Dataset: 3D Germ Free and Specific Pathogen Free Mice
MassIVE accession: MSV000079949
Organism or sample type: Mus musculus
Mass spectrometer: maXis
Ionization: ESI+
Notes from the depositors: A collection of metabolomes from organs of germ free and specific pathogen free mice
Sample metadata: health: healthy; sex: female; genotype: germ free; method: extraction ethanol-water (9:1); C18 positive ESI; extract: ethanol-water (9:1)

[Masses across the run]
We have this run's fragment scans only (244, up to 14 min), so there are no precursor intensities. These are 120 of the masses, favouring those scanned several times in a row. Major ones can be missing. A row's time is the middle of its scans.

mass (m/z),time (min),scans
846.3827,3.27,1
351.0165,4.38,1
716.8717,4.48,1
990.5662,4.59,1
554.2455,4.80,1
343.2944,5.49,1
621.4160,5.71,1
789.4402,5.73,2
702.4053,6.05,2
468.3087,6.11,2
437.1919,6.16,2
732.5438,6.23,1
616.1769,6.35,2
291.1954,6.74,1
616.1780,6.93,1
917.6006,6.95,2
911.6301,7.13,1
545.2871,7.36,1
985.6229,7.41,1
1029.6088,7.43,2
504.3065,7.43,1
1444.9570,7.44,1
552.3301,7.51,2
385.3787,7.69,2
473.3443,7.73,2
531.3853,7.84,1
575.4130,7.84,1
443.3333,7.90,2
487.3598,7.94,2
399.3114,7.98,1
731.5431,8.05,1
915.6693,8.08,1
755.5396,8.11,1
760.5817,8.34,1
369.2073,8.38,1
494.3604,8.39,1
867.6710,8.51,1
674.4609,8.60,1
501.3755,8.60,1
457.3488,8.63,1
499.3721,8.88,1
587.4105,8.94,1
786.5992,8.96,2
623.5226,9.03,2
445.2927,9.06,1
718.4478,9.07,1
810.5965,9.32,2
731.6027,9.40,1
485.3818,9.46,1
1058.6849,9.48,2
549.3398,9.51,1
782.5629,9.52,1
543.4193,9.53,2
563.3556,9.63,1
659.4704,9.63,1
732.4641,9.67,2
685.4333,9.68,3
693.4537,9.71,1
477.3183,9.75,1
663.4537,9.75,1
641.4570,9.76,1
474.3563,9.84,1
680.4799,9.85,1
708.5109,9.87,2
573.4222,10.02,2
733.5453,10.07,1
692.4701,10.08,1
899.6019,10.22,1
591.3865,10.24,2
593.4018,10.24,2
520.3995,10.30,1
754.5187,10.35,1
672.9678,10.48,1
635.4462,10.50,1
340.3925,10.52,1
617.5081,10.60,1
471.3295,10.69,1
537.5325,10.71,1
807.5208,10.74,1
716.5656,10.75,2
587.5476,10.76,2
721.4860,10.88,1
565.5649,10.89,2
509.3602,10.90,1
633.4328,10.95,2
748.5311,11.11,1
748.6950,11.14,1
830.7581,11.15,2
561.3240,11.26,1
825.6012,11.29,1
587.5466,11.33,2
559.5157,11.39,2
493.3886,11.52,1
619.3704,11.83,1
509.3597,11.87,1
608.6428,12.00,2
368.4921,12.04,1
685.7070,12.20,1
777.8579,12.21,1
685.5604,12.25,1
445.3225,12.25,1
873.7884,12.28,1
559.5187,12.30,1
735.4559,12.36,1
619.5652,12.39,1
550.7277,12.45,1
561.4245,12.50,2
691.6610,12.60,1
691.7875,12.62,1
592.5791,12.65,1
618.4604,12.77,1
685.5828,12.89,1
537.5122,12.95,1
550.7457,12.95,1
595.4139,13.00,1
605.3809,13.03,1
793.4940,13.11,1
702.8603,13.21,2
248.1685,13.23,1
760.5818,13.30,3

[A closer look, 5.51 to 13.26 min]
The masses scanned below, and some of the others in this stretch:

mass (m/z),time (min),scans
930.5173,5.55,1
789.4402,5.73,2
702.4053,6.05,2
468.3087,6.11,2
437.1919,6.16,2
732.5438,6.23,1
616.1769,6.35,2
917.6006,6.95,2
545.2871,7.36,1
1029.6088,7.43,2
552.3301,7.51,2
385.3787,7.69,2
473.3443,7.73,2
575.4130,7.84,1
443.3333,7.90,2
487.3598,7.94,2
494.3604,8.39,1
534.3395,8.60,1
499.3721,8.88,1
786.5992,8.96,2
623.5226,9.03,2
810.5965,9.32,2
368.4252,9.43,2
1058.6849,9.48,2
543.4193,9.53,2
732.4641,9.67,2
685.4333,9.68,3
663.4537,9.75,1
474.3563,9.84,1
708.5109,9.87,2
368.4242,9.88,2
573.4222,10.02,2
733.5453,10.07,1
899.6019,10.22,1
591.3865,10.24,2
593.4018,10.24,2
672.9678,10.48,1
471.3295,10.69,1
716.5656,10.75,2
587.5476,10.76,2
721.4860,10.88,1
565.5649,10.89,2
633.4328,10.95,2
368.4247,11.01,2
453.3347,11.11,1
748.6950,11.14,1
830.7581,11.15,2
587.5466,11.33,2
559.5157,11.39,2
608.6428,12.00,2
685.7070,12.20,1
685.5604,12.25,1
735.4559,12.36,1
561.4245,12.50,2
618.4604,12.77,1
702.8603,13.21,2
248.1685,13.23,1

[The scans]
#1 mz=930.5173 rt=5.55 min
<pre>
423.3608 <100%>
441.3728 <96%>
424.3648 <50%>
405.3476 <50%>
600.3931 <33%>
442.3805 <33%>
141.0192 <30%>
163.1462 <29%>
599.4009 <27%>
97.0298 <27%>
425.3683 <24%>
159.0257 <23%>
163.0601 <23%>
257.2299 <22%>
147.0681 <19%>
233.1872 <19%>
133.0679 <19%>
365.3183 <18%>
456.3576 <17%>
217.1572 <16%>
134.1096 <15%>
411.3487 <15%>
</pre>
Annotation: Ion formula probably C50H76NO15+.
Peak formulas, by exact mass: 134.1096 C10H14+•; 141.0192 C6H5O4+; 147.0681 C9H9NO+•; 163.0601 C6H11O5+; 365.3183 C27H41+; 411.3487 C25H47O4+; 423.3608 C30H47O+; 441.3728 C30H49O2+; 442.3805 C30H50O2+•; 456.3576 C30H48O3+•; 599.4009 C29H59O12+

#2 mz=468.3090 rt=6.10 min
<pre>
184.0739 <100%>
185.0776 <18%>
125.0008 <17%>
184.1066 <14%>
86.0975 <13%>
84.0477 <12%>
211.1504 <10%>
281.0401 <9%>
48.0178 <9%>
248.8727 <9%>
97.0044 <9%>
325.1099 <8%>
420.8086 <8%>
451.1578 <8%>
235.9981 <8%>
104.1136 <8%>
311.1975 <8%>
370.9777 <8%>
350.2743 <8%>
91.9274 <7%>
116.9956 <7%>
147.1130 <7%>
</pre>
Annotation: Ion formula probably C22H47NO7P+. Class: Glycerophospholipids.
Peak formulas, by exact mass: 97.0044 CH6O3P+; 125.0008 C2H6O4P+; 184.0739 C5H15NO4P+; 311.1975 C14H32O5P+

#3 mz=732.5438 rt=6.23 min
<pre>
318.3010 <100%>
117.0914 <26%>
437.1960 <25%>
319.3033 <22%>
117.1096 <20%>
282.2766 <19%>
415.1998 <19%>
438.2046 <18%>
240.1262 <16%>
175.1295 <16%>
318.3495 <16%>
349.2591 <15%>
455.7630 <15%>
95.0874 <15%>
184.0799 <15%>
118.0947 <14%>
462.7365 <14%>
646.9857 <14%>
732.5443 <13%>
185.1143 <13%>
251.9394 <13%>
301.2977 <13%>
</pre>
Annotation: Small ions: 117.0914 C6H13O2+.

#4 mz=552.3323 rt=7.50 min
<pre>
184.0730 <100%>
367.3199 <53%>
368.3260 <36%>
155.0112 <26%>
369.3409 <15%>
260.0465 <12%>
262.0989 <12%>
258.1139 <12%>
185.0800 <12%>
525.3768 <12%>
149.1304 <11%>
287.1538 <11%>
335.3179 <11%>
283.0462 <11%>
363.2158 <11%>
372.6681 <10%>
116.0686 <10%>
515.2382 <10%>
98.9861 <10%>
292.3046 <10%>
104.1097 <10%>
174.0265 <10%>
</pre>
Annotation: Ion formula probably C26H51NO9P+. This scan alone may not settle the call.
Peak formulas, by exact mass: 155.0112 C3H8O5P+; 184.0730 C5H15NO4P+; 185.0800 C9H13O4+; 258.1139 C15H16NO3+; 260.0465 C13H11NO3P+; 367.3199 C23H43O3+

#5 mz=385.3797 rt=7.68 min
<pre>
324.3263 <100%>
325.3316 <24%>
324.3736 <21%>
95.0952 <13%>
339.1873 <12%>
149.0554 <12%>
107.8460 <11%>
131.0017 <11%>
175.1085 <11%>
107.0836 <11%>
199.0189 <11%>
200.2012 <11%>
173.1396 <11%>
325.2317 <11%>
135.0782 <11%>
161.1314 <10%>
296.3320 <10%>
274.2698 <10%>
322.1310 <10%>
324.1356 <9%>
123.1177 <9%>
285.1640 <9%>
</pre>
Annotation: Ion formula probably C23H49N2O2+. This scan alone may not settle the call.

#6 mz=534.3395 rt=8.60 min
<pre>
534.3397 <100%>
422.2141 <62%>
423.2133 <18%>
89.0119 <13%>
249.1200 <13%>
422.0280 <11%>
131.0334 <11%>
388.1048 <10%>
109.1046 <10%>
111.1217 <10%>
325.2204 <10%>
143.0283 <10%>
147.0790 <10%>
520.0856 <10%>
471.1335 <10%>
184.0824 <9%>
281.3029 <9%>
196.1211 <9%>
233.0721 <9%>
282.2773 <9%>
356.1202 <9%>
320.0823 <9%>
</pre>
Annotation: Not annotated.

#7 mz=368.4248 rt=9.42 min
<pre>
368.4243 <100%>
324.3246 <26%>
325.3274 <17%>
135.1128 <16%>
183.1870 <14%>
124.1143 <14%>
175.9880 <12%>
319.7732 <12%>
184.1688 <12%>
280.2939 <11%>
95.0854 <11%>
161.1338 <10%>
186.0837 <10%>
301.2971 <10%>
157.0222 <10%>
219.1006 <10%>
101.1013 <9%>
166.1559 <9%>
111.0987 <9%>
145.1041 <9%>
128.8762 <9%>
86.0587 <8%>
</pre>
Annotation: Ion formula probably C25H54N+. Some main peaks are unassigned, so the spectrum may be mixed.

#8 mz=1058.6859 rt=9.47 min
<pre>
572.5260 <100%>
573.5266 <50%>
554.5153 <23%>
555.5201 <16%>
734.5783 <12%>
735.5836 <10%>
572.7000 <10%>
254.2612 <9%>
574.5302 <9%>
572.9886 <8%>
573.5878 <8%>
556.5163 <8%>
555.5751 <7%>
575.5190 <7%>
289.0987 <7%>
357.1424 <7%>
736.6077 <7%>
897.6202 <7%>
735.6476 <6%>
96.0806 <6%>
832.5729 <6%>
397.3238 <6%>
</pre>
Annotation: Mass differences fit C12H20O10 to 734.5783. Small ions: 96.0806 C6H10N+.

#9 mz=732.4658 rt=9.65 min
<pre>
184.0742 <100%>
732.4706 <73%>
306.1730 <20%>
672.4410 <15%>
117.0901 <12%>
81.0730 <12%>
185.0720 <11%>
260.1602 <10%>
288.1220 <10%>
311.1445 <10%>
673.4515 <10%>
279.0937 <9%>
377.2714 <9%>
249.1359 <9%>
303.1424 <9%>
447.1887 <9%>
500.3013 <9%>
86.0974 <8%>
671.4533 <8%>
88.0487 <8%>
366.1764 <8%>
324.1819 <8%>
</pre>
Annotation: Small ions: 86.0974 C5H12N+.

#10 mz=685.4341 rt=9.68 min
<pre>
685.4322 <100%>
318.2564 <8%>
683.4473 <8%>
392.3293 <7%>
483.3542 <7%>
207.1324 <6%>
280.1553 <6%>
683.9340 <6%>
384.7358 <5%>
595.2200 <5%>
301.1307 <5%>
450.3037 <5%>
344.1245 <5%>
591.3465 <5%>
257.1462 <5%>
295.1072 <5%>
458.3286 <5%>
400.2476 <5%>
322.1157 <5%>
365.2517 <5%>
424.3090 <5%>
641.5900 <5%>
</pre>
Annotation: Ion formula C42H63NaO4P+; adduct and structure open. This ion alone may not settle the call.

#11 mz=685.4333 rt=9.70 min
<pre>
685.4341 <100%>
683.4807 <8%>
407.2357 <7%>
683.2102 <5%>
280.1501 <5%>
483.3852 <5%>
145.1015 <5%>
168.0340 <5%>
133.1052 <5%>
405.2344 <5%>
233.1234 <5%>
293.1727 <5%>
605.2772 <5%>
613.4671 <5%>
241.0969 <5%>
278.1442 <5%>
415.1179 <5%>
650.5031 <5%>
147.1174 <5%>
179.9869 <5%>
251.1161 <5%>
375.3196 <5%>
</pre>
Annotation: Ion formula probably C42H63NaO4P+. This ion alone may not settle the call.

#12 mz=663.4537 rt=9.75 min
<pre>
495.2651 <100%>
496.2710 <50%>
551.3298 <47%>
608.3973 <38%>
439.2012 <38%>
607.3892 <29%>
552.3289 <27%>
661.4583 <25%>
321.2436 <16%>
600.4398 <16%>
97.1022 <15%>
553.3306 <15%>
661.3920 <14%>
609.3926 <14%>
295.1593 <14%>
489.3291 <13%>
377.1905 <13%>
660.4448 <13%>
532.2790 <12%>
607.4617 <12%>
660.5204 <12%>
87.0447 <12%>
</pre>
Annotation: [M+H]+ of C42H63O4P; a weak lead is Tris(2,4-di-tert-butylphenyl)phosphate, CC(C)(C)c1ccc(OP(=O)(Oc2ccc(C(C)(C)C)cc2C(C)(C)C)Oc2ccc(C(C)(C)C)cc2C(C)(C)C)c(C(C)(C)C)c1 or something close to it.

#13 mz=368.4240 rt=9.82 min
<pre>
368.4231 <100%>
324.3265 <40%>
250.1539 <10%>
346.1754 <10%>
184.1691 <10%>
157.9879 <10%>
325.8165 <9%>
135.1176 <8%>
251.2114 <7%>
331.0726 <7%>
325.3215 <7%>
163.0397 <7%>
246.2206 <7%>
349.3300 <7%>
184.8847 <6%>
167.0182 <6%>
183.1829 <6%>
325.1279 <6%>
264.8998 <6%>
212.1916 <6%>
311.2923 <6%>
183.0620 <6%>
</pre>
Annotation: Ion formula probably C25H54N+.

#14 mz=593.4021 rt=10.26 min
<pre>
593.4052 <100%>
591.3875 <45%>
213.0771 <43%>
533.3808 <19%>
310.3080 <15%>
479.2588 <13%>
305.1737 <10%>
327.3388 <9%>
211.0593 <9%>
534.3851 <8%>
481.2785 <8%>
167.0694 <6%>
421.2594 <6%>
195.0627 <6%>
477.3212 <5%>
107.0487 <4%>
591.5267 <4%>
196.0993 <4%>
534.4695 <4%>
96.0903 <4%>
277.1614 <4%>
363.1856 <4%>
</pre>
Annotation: Ion formula probably C32H58NaO8+. This scan alone may not settle the call.

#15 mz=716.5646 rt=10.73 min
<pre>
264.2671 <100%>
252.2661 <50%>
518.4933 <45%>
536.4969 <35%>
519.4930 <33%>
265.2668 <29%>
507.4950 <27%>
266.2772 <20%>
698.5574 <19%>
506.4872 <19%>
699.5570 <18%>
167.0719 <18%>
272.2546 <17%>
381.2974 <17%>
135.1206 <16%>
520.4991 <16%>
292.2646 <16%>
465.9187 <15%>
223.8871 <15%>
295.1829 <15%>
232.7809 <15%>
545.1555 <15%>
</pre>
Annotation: Likely formula C40H77NO9 ([M+H]+, ion C40H78NO9+).

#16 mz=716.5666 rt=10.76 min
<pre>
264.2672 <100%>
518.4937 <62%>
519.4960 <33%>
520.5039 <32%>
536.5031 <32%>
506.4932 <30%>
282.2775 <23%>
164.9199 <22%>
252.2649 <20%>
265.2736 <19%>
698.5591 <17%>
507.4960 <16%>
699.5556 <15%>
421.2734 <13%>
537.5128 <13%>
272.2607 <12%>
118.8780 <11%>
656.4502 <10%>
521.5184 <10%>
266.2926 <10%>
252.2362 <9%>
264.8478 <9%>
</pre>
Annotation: Likely formula C40H77NO9 ([M+H]+, ion C40H78NO9+). Class: Sphingolipids.
Peak formulas, by exact mass: 264.2672 C18H34N+; 282.2775 C18H36NO+; 506.4932 C33H64NO2+; 518.4937 C34H64NO2+; 536.5031 C34H66NO3+; 698.5591 C40H76NO8+ loss of H2O

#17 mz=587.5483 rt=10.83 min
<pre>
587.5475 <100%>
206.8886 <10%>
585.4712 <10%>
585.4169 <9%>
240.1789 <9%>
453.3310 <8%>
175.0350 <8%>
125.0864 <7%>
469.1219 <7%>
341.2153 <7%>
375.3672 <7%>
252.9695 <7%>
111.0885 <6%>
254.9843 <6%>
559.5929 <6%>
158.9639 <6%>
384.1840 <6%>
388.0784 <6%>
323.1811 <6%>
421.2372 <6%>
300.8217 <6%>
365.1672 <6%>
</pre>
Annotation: Ion formula probably C36H72N2NaO2+. This ion alone may not settle the call.

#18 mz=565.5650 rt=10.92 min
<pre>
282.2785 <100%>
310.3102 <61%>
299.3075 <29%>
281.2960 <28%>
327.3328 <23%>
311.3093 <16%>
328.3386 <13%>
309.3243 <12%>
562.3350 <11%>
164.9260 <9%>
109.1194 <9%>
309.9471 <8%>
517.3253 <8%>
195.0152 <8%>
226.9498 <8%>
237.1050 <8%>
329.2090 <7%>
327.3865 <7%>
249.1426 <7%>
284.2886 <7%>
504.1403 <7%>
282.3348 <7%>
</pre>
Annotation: Ion formula probably C36H73N2O2+.
Candidates for C36H72N2O2 [M+H]+, with the chance of each: 0.29 N-[2-(hexadecanoylamino)ethyl]octadecanamide, CCCCCCCCCCCCCCCCCC(=O)NCCNC(=O)CCCCCCCCCCCCCCC; 0.08 N-[4-(hexadecanoylamino)butyl]hexadecanamide, CCCCCCCCCCCCCCCC(=O)NCCCCNC(=O)CCCCCCCCCCCCCCC; 0.03 2-[1-(octadecanoylamino)ethyl]hexadecanamide, CCCCCCCCCCCCCCCCCC(=O)NC(C)C(CCCCCCCCCCCCCC)C(N)=O; 0.60 other
Peak formulas, by exact mass: 281.2960 C18H37N2+; 282.2785 C18H36NO+; 299.3075 C18H39N2O+; 310.3102 C20H40NO+

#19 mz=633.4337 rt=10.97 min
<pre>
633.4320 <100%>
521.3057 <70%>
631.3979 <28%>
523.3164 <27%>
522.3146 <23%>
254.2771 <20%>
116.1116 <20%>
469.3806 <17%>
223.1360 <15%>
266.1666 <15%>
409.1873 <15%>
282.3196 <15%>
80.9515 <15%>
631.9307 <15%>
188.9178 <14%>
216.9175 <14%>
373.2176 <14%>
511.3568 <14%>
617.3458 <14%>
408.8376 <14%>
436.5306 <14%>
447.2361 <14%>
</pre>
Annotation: Ion formula probably C35H62NaO8+. This scan alone may not settle the call. Some main peaks are unassigned, so the spectrum may be mixed.

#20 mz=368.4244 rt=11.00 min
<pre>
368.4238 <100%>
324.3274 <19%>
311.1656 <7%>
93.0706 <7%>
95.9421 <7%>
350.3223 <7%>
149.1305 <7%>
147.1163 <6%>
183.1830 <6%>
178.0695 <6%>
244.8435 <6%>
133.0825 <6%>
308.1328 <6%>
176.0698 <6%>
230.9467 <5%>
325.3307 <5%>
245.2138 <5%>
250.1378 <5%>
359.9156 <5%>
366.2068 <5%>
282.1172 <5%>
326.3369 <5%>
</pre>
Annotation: Ion formula probably C25H54N+.

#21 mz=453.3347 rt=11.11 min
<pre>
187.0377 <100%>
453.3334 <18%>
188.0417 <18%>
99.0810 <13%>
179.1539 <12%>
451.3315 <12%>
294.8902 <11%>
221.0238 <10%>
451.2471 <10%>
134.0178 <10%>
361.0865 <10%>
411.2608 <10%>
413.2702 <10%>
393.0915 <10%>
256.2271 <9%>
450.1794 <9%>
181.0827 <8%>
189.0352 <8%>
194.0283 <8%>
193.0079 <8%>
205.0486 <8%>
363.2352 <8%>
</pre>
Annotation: Ion formula probably C30H45O3+.

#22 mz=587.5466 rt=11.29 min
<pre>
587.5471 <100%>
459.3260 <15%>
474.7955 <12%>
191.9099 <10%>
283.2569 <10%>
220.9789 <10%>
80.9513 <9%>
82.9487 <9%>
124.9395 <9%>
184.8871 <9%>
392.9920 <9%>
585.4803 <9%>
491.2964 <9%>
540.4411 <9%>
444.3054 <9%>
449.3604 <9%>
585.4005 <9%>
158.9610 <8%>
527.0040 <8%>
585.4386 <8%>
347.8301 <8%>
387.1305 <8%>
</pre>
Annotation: Ion formula probably C36H72N2NaO2+. This ion alone may not settle the call.

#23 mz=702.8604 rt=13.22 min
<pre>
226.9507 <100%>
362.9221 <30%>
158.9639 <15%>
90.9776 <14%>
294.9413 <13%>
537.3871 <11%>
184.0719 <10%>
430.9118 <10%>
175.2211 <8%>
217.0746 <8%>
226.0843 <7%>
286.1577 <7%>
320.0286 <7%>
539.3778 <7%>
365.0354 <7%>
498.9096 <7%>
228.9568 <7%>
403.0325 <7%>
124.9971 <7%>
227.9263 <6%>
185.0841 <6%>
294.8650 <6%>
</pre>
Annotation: Likely salt cluster ion. This scan alone may not settle the call.

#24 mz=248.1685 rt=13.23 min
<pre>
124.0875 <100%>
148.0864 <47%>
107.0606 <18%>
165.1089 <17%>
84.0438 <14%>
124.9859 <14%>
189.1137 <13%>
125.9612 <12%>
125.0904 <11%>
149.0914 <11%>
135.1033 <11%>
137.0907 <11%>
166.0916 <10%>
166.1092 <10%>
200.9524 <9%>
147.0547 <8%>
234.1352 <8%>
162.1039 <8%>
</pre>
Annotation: Unknown.

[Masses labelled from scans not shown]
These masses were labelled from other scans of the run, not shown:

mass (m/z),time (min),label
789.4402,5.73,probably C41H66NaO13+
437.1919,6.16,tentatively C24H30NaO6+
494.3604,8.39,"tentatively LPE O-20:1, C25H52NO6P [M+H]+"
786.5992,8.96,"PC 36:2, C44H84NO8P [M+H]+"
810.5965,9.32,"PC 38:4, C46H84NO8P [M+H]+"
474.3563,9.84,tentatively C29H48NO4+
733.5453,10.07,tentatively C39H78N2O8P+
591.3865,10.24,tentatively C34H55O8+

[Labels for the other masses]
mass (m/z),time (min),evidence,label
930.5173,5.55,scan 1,tentatively C50H76NO15+
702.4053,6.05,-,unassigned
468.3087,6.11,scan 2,tentatively C22H47NO7P+
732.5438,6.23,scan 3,unassigned
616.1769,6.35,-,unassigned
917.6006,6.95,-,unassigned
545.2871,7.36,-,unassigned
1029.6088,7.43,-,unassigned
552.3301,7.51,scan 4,tentatively C26H51NO9P+
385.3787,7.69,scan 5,tentatively C23H49N2O2+
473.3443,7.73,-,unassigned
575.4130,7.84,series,"probably a PEG-type polymer or detergent, one of a series with steps of C2H4O"
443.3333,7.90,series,"probably a PEG-type polymer or detergent, one of a series with steps of C2H4O"
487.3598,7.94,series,"probably a PEG-type polymer or detergent, one of a series with steps of C2H4O"
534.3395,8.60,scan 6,unassigned
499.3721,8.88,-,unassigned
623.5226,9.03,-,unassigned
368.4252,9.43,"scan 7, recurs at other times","tentatively C25H54N+ (the spectrum may be mixed) (perhaps background, or a peak's tail)"
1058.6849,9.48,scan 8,unassigned
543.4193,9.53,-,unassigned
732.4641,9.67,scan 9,unassigned
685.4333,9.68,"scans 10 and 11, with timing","probably [M+Na]+ of the molecule that gives 663.4537 (tentatively Tris(2,4-di-tert-butylphenyl)phosphate or an isomer), usually a lab contaminant"
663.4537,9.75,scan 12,"tentatively Tris(2,4-di-tert-butylphenyl)phosphate or an isomer, C42H63O4P [M+H]+, usually a lab contaminant"
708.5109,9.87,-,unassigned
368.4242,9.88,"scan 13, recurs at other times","tentatively C25H54N+ (perhaps background, or a peak's tail)"
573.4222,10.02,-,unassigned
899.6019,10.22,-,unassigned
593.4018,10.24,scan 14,tentatively C32H58NaO8+
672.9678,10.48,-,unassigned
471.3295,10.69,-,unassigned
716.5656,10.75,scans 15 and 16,probably C40H77NO9 [M+H]+
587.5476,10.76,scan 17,tentatively C36H72N2NaO2+
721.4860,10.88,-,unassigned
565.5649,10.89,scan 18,tentatively C36H73N2O2+
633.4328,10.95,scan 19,tentatively C35H62NaO8+ (the spectrum may be mixed)
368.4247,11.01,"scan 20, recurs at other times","tentatively C25H54N+ (perhaps background, or a peak's tail)"
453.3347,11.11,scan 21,tentatively C30H45O3+
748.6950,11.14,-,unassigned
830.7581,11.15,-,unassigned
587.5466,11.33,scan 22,tentatively C36H72N2NaO2+
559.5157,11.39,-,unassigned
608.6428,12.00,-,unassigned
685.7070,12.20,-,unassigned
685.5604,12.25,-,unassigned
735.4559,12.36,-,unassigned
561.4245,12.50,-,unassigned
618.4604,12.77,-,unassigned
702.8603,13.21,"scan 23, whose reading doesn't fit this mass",unassigned
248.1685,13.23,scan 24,unassigned

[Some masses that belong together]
- At 9.75 min, 2 masses probably come from one molecule, tentatively Tris(2,4-di-tert-butylphenyl)phosphate or an isomer (C42H63O4P), usually a lab contaminant: 663.4537 [M+H]+ and 685.4333 [M+Na]+.